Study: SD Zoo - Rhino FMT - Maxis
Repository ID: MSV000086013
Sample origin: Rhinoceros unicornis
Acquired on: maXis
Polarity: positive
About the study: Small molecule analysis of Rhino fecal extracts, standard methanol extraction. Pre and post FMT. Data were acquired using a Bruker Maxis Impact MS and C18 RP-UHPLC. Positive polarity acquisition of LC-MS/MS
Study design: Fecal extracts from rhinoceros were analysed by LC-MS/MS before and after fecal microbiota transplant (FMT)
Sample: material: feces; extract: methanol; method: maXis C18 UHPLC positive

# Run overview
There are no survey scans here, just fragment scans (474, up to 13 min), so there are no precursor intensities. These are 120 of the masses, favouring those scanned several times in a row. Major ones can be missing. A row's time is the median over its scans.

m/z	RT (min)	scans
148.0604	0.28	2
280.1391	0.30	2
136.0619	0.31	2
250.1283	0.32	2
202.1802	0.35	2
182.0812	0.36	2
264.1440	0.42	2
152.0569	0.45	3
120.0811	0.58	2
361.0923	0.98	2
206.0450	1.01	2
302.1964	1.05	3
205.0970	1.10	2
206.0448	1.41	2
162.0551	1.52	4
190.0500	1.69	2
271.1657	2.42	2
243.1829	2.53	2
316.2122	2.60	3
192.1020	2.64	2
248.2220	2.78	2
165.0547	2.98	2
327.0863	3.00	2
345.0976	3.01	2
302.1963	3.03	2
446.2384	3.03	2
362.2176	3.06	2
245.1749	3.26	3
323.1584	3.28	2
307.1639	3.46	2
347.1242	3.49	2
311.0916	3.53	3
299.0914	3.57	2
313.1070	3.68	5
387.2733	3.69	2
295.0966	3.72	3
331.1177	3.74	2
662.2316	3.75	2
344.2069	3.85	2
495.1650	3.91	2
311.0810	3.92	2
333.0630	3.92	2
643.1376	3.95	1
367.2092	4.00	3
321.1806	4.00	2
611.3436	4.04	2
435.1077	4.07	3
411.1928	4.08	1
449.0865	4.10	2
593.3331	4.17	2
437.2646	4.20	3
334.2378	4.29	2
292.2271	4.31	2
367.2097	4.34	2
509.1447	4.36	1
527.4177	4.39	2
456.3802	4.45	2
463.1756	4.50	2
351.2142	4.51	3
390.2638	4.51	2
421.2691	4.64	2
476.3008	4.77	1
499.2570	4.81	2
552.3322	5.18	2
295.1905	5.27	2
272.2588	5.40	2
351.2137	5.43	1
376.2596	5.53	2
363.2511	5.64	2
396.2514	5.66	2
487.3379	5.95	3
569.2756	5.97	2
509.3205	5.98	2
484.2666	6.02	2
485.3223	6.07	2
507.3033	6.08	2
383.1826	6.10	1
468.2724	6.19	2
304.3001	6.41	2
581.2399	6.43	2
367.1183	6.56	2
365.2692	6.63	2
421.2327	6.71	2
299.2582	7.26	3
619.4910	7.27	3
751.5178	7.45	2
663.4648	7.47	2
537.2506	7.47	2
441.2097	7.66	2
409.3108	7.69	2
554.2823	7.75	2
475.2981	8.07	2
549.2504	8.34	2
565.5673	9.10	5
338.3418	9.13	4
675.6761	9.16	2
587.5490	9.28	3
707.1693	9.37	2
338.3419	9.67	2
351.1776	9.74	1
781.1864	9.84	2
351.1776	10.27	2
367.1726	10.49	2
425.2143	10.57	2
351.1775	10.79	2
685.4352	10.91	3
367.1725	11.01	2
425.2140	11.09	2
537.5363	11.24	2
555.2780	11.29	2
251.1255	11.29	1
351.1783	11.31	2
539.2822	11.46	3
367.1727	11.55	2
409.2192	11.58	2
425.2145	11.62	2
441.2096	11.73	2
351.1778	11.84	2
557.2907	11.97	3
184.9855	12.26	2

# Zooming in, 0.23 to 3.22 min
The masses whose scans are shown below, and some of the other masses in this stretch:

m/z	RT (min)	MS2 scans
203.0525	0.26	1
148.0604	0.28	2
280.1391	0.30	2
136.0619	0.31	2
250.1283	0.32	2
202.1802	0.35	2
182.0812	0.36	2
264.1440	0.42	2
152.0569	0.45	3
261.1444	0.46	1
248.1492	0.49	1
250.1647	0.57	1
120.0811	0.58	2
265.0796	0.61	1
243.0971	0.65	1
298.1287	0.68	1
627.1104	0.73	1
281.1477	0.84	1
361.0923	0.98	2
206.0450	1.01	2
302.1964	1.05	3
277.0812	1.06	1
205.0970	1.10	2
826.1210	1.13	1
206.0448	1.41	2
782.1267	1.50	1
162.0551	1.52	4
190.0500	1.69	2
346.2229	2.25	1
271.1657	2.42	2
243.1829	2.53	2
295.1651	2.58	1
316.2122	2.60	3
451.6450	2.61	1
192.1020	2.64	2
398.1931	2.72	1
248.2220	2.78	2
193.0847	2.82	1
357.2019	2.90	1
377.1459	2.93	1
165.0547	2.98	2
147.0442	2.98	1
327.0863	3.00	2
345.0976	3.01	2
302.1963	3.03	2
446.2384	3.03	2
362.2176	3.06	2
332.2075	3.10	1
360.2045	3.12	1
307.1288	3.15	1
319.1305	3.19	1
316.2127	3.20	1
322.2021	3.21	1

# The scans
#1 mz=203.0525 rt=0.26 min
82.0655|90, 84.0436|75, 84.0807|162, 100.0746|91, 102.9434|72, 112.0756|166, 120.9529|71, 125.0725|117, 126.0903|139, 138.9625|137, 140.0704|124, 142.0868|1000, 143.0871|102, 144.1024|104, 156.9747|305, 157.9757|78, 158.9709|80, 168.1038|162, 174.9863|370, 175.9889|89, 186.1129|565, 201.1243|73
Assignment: Likely inorganic or metal-containing ion. A better scan would help confirm this. Confidence 0.78.

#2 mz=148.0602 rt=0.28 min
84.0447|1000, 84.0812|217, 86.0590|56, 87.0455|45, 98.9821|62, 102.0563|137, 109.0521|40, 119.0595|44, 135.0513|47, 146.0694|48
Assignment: Likely formula C5H9NO4 ([M+H]+, ion C5H10NO4+). A better scan would help confirm this. Confidence 0.90.
Annotated peaks:
- 84.0447 C4H6NO+
Structure candidates for C5H9NO4 [M+H]+, most likely first:
- glutamic acid, NC(CCC(=O)O)C(=O)O 0.42
- 4-Hydroxyglutamate semialdehyde, NC(CC(O)C=O)C(=O)O 0.04
- other 0.54

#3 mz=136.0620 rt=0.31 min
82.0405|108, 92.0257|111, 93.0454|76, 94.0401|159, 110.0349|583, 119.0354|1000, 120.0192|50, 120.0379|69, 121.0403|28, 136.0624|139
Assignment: Tentative composition C5H6N5+. This spectrum alone may not be enough to confirm it. Confidence 0.75.
Annotated peaks:
- 82.0405 C3H4N3+
- 94.0401 C4H4N3+
- 119.0354 C5H3N4+
- 136.0624 C5H6N5+ precursor

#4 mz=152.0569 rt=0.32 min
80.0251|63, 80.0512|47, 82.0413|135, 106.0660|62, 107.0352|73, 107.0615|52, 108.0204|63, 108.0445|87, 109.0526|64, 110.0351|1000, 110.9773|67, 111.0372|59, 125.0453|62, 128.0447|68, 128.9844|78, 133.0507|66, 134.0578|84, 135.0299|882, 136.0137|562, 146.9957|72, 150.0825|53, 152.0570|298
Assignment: The ion is C5H6N5O+. Confidence 0.98. Likely class: Imidazopyrimidines. A better scan would help confirm this.
Annotated peaks:
- 80.0251 C3H2N3+
- 107.0352 C4H3N4+
- 108.0204 C4H2N3O+
- 110.0351 C4H4N3O+
- 125.0453 C4H5N4O+
- 135.0299 C5H3N4O+
- 152.0570 C5H6N5O+ precursor

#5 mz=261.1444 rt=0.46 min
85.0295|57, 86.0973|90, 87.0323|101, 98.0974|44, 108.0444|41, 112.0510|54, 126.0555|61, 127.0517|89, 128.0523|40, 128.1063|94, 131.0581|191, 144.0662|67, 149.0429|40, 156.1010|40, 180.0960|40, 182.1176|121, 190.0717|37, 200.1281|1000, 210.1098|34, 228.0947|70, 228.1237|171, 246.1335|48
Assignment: Tentative composition C11H21N2O5+. Confidence 0.86.
Annotated peaks:
- 85.0295 C4H5O2+
- 86.0973 C5H12N+
- 98.0974 C6H12N+
- 108.0444 C6H6NO+
- 126.0555 C6H8NO2+
- 128.1063 C7H14NO+
- 144.0662 C6H10NO3+
- 182.1176 C10H16NO2+
- 200.1281 C10H18NO3+

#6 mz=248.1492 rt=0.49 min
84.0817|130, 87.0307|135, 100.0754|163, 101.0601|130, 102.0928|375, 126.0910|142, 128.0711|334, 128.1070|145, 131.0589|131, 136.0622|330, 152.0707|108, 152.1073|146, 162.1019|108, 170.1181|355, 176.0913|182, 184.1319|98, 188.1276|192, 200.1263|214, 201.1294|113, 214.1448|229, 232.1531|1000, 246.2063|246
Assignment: Likely formula C11H21NO5 ([M+H]+, ion C11H22NO5+).

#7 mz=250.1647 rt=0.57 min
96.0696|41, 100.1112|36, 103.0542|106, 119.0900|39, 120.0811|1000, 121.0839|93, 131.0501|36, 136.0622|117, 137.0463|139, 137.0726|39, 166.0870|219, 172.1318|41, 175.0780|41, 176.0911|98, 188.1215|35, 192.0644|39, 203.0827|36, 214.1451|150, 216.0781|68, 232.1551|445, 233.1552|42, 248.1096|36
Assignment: Likely formula C11H23NO5 ([M+H]+, ion C11H24NO5+). Confidence 0.73.
Annotated peaks:
- 103.0542 C8H7+
- 120.0811 C8H10N+
- 166.0870 C9H12NO2+
- 176.0911 C7H14NO4+
- 232.1551 C11H22NO4+
Structure candidates for C11H23NO5 [M+H]+, most likely first:
- 1-butyl-2,6-bis(hydroxymethyl)piperidine-3,4,5-triol, CCCCN1C(CO)C(O)C(O)C(O)C1CO 0.32
- other 0.68

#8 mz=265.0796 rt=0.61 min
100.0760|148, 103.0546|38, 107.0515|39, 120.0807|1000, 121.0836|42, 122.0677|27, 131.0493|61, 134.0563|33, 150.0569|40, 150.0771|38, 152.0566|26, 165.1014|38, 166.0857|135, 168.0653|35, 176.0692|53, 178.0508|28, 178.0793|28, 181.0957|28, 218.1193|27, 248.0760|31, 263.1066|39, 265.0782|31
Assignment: [M+Na]+ of C10H14N2O5; a weak lead is 5-Methyl-3-deoxyuridine, Cc1cn(C2OC(CO)CC2O)c(=O)[nH]c1=O or something close to it. Another ion of the same compound would help confirm this. Confidence 0.68.
Annotated peaks:
- 100.0760 C5H10NO+
- 120.0807 C8H10N+
- 131.0493 C9H7O+
- 166.0857 C9H12NO2+
- 176.0692 C8H11NNaO2+
- 265.0782 C10H14N2NaO5+ precursor

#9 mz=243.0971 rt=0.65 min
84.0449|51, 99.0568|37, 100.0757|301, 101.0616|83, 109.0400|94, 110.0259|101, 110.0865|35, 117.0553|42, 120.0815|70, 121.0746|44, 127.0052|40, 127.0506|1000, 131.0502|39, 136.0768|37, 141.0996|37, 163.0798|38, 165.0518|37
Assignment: Elutes with scan 8, and together they fit one molecule, C10H14N2O5, as [M+Na]+ there and [M+H]+ here. So this ion is probably C10H15N2O5+.
Annotated peaks:
- 84.0449 C4H6NO+
- 100.0757 C5H10NO+
- 109.0400 C5H5N2O+
- 117.0553 C5H9O3+
- 120.0815 C8H10N+
- 127.0506 C5H7N2O2+
Structure candidates for C10H14N2O5 [M+H]+, most likely first:
- Thymidine, Cc1cn(C2CC(O)C(CO)O2)c(=O)[nH]c1=O 0.18
- Cc1cn(CC2COC(CO)O2)c(=O)[nH]c1=O 0.03
- Cc1cn(C2OCC(CO)C2O)c(=O)[nH]c1=O 0.03
- Cc1cn(C2CC(O)C(O)CO2)c(=O)[nH]c1=O 0.03
- other 0.73

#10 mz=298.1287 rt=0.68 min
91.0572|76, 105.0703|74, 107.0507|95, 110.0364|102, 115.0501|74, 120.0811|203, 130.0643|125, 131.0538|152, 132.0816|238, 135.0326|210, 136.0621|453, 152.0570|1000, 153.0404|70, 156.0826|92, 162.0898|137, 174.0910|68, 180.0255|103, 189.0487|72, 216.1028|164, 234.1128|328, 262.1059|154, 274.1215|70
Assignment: The ion is C14H20NO6+. A better scan would help confirm this.

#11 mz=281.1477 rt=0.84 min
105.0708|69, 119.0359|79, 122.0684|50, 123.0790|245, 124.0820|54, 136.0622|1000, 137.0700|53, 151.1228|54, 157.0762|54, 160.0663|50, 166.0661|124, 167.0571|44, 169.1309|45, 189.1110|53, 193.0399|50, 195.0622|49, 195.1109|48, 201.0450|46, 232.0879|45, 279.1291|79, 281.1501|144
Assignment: Low-mass fragments fit 151.1228 C9H15N2+, 136.0622 C5H6N5+. Often a marker: 136.0622 (protonated adenine); isomers are possible.

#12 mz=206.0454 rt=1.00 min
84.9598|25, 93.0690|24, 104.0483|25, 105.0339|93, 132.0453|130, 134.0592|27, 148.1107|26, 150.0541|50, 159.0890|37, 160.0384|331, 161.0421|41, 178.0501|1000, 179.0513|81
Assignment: Tentative composition C10H8NO4+. A better scan would help confirm this. Confidence 0.69.
Annotated peaks:
- 105.0339 C7H5O+
- 132.0453 C8H6NO+
- 178.0501 C9H8NO3+
Structure candidates for C10H7NO4 [M+H]+, most likely first:
- xanthurenic acid, O=C(O)c1cc(O)c2cccc(O)c2n1 0.47
- other 0.53

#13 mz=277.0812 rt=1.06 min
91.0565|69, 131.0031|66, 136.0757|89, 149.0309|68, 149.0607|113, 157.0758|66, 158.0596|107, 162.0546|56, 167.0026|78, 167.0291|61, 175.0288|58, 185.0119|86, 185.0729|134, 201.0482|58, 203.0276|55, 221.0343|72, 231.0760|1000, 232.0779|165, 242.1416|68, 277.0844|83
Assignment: Tentative formulas, best first: C13H13N2O5+, score 0.44. Mass differences fit CH2O2 to 231.0760. Low-mass fragments fit 157.0758 C10H9N2+, 136.0757 C8H10NO+.

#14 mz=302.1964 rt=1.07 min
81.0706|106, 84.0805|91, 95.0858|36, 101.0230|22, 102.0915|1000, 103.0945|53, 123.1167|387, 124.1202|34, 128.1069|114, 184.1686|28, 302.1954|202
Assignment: [M+H]+ of C15H27NO5; best candidate, uncertain: CC1(C)CC(OC(=O)CCC(=O)O)CC(C)(C)N1CCO. Confidence 0.66.
Annotated peaks:
- 81.0706 C6H9+
- 84.0805 C5H10N+
- 102.0915 C5H12NO+
- 123.1167 C9H15+
- 128.1069 C7H14NO+
- 302.1954 C15H28NO5+ precursor
Structure candidates for C15H27NO5 [M+H]+, most likely first:
- CC1(C)CC(OC(=O)CCC(=O)O)CC(C)(C)N1CCO 0.66
- CC1(C)CC(O)CC(C)(C)N1CCOC(=O)CCC(=O)O 0.05
- CCON1C(C)(C)CC(OC(=O)CCC(=O)O)CC1(C)C 0.04
- CC(O)N1C(C)(C)CC(OC(=O)CCC(=O)O)CC1(C)C 0.03
- other 0.22

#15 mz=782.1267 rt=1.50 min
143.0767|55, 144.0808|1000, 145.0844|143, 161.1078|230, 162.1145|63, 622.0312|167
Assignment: Low-mass fragments fit 161.1078 C10H13N2+, 144.0808 C10H10N+.

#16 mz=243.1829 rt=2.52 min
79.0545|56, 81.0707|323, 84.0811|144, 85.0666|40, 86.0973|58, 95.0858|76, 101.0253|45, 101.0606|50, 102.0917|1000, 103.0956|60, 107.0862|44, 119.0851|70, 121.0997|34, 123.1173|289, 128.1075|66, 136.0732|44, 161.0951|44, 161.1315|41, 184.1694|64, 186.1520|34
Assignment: Low-mass fragments fit 128.1075 C7H14NO+, 123.1173 C9H15+, 119.0851 C9H11+, 102.0917 C5H12NO+, 95.0858 C7H11+, 84.0811 C5H10N+, 79.0545 C6H7+.

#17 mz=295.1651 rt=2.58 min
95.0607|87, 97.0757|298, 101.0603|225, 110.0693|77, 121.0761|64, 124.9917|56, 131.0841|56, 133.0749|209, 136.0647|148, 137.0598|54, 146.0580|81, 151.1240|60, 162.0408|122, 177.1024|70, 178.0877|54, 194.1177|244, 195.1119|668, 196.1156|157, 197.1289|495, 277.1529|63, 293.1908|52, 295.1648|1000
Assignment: The ion is C15H23N2O4+. A better scan would help confirm this. Confidence 0.97.
Annotated peaks:
- 95.0607 C5H7N2+
- 97.0757 C5H9N2+
- 101.0603 C5H9O2+
- 121.0761 C7H9N2+
- 137.0598 C8H9O2+
- 151.1240 C9H15N2+
- 177.1024 C10H13N2O+
- 194.1177 C11H16NO2+
- 197.1289 C10H17N2O2+
- 295.1648 C15H23N2O4+ precursor

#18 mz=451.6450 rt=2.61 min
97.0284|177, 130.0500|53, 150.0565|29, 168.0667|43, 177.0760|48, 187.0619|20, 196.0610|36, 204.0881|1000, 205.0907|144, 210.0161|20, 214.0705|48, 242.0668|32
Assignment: Low-mass fragments fit 130.0500 C5H8NO3+, 97.0284 C5H5O2+.

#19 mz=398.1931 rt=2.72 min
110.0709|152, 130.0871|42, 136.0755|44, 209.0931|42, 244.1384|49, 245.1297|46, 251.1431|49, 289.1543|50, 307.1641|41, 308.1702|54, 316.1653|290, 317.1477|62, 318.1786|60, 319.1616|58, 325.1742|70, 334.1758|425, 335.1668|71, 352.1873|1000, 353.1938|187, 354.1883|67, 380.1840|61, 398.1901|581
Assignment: Tentative formulas, best first: C18H28N3O7+, score 0.21. Mass differences fit CH2O2 to 352.1873. Low-mass fragments fit 110.0709 C5H8N3+. Often a marker: 110.0709 (histidine immonium); isomers are possible.

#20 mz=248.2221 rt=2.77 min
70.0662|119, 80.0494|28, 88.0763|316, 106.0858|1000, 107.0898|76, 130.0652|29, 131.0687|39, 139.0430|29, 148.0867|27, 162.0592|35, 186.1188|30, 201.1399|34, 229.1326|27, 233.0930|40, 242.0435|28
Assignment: Likely formula C13H29NO3 ([M+H]+, ion C13H30NO3+). Confidence 0.76. Likely class: Organonitrogen compounds. A better scan would help confirm this.
Annotated peaks:
- 70.0662 C4H8N+
- 88.0763 C4H10NO+
- 106.0858 C4H12NO2+

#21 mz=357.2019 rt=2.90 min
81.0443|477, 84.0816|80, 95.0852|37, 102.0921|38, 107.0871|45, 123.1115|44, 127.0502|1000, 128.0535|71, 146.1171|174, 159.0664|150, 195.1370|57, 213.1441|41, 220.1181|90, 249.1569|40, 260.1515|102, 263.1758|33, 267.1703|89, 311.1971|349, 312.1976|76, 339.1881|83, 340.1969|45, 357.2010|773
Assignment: Tentative composition C17H29N2O6+. Confidence 0.65.
Annotated peaks:
- 81.0443 C4H5N2+
- 84.0816 C5H10N+
- 127.0502 C5H7N2O2+
- 146.1171 C7H16NO2+
- 220.1181 C9H18NO5+
- 260.1515 C15H20N2O2+•
- 267.1703 C14H23N2O3+
- 311.1971 C16H27N2O4+
- 357.2010 C17H29N2O6+ precursor

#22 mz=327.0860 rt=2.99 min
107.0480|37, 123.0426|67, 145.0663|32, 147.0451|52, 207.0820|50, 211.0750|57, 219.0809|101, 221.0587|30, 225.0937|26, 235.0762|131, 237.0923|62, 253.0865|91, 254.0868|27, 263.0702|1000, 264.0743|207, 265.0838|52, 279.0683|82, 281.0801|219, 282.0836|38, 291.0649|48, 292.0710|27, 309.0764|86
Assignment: Likely formula C18H14O6 ([M+H]+, ion C18H15O6+). Confidence 0.85.
Annotated peaks:
- 147.0451 C9H7O2+
- 211.0750 C14H11O2+
- 219.0809 C16H11O+
- 235.0762 C16H11O2+
- 253.0865 C16H13O3+
- 263.0702 C17H11O3+
- 281.0801 C17H13O4+
- 291.0649 C18H11O4+
- 309.0764 C18H13O5+

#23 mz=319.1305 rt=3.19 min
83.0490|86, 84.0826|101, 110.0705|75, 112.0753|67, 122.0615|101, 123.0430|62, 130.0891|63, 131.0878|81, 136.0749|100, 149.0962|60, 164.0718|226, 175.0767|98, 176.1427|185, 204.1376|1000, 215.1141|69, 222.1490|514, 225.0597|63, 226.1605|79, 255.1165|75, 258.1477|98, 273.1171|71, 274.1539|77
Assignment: Low-mass fragments fit 149.0962 C10H13O+, 83.0490 C5H7O+.

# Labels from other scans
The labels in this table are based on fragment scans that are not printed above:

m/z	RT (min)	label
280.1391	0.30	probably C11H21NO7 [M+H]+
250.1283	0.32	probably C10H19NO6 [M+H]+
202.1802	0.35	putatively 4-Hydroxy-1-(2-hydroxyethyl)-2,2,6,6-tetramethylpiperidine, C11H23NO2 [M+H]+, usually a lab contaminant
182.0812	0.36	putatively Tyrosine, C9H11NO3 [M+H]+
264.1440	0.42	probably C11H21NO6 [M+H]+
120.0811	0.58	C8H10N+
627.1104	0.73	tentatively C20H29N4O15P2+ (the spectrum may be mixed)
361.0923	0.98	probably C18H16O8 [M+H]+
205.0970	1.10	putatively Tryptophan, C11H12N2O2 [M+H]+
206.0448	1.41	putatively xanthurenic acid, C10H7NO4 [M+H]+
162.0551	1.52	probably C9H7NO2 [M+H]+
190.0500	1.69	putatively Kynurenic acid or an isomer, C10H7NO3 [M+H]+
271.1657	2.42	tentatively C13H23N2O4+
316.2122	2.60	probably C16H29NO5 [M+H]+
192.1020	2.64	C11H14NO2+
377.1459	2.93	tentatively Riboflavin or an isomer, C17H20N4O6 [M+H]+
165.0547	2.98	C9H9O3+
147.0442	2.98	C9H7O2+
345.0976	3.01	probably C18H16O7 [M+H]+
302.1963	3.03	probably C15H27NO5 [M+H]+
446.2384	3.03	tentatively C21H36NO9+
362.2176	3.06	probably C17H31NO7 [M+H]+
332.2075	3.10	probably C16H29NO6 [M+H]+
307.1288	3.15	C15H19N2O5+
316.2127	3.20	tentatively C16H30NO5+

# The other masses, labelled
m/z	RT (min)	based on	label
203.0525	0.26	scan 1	probably an inorganic or metal-containing ion
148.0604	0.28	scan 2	probably C5H9NO4 [M+H]+
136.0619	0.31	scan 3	tentatively C5H6N5+
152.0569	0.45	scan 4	probably C5H6N5O+
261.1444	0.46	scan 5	tentatively C11H21N2O5+
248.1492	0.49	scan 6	probably C11H21NO5 [M+H]+
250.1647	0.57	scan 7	probably C11H23NO5 [M+H]+
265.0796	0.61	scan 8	tentatively 5-Methyl-3-deoxyuridine or an isomer, C10H14N2O5 [M+Na]+
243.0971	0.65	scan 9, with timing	probably [M+H]+ of the molecule that gives 265.0796 (tentatively 5-Methyl-3-deoxyuridine or an isomer)
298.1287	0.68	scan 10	probably C14H20NO6+
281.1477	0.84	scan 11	not assigned
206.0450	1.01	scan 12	tentatively C10H8NO4+
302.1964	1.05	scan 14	tentatively CC1(C)CC(OC(=O)CCC(=O)O)CC(C)(C)N1CCO, C15H27NO5 [M+H]+, usually a lab contaminant
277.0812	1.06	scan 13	not assigned
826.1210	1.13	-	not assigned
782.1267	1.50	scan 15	not assigned
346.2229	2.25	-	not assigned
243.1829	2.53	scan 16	not assigned
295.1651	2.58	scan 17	probably C15H23N2O4+
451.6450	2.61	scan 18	not assigned
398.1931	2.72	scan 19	not assigned
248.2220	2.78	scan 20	probably C13H29NO3 [M+H]+
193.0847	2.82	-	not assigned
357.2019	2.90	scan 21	tentatively C17H29N2O6+
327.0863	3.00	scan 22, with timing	probably [M+H-H2O]+ of the molecule that gives 345.0976 (C18H16O7)
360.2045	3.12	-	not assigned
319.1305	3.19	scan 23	not assigned
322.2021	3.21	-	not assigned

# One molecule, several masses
- At 0.61 min, 2 masses probably come from one molecule, tentatively 5-Methyl-3-deoxyuridine or an isomer (C10H14N2O5): 265.0796 [M+Na]+ and 243.0971 [M+H]+.
- At 3.01 min, 2 masses probably come from one molecule, C18H16O7: 345.0976 [M+H]+ and 327.0863 [M+H-H2O]+.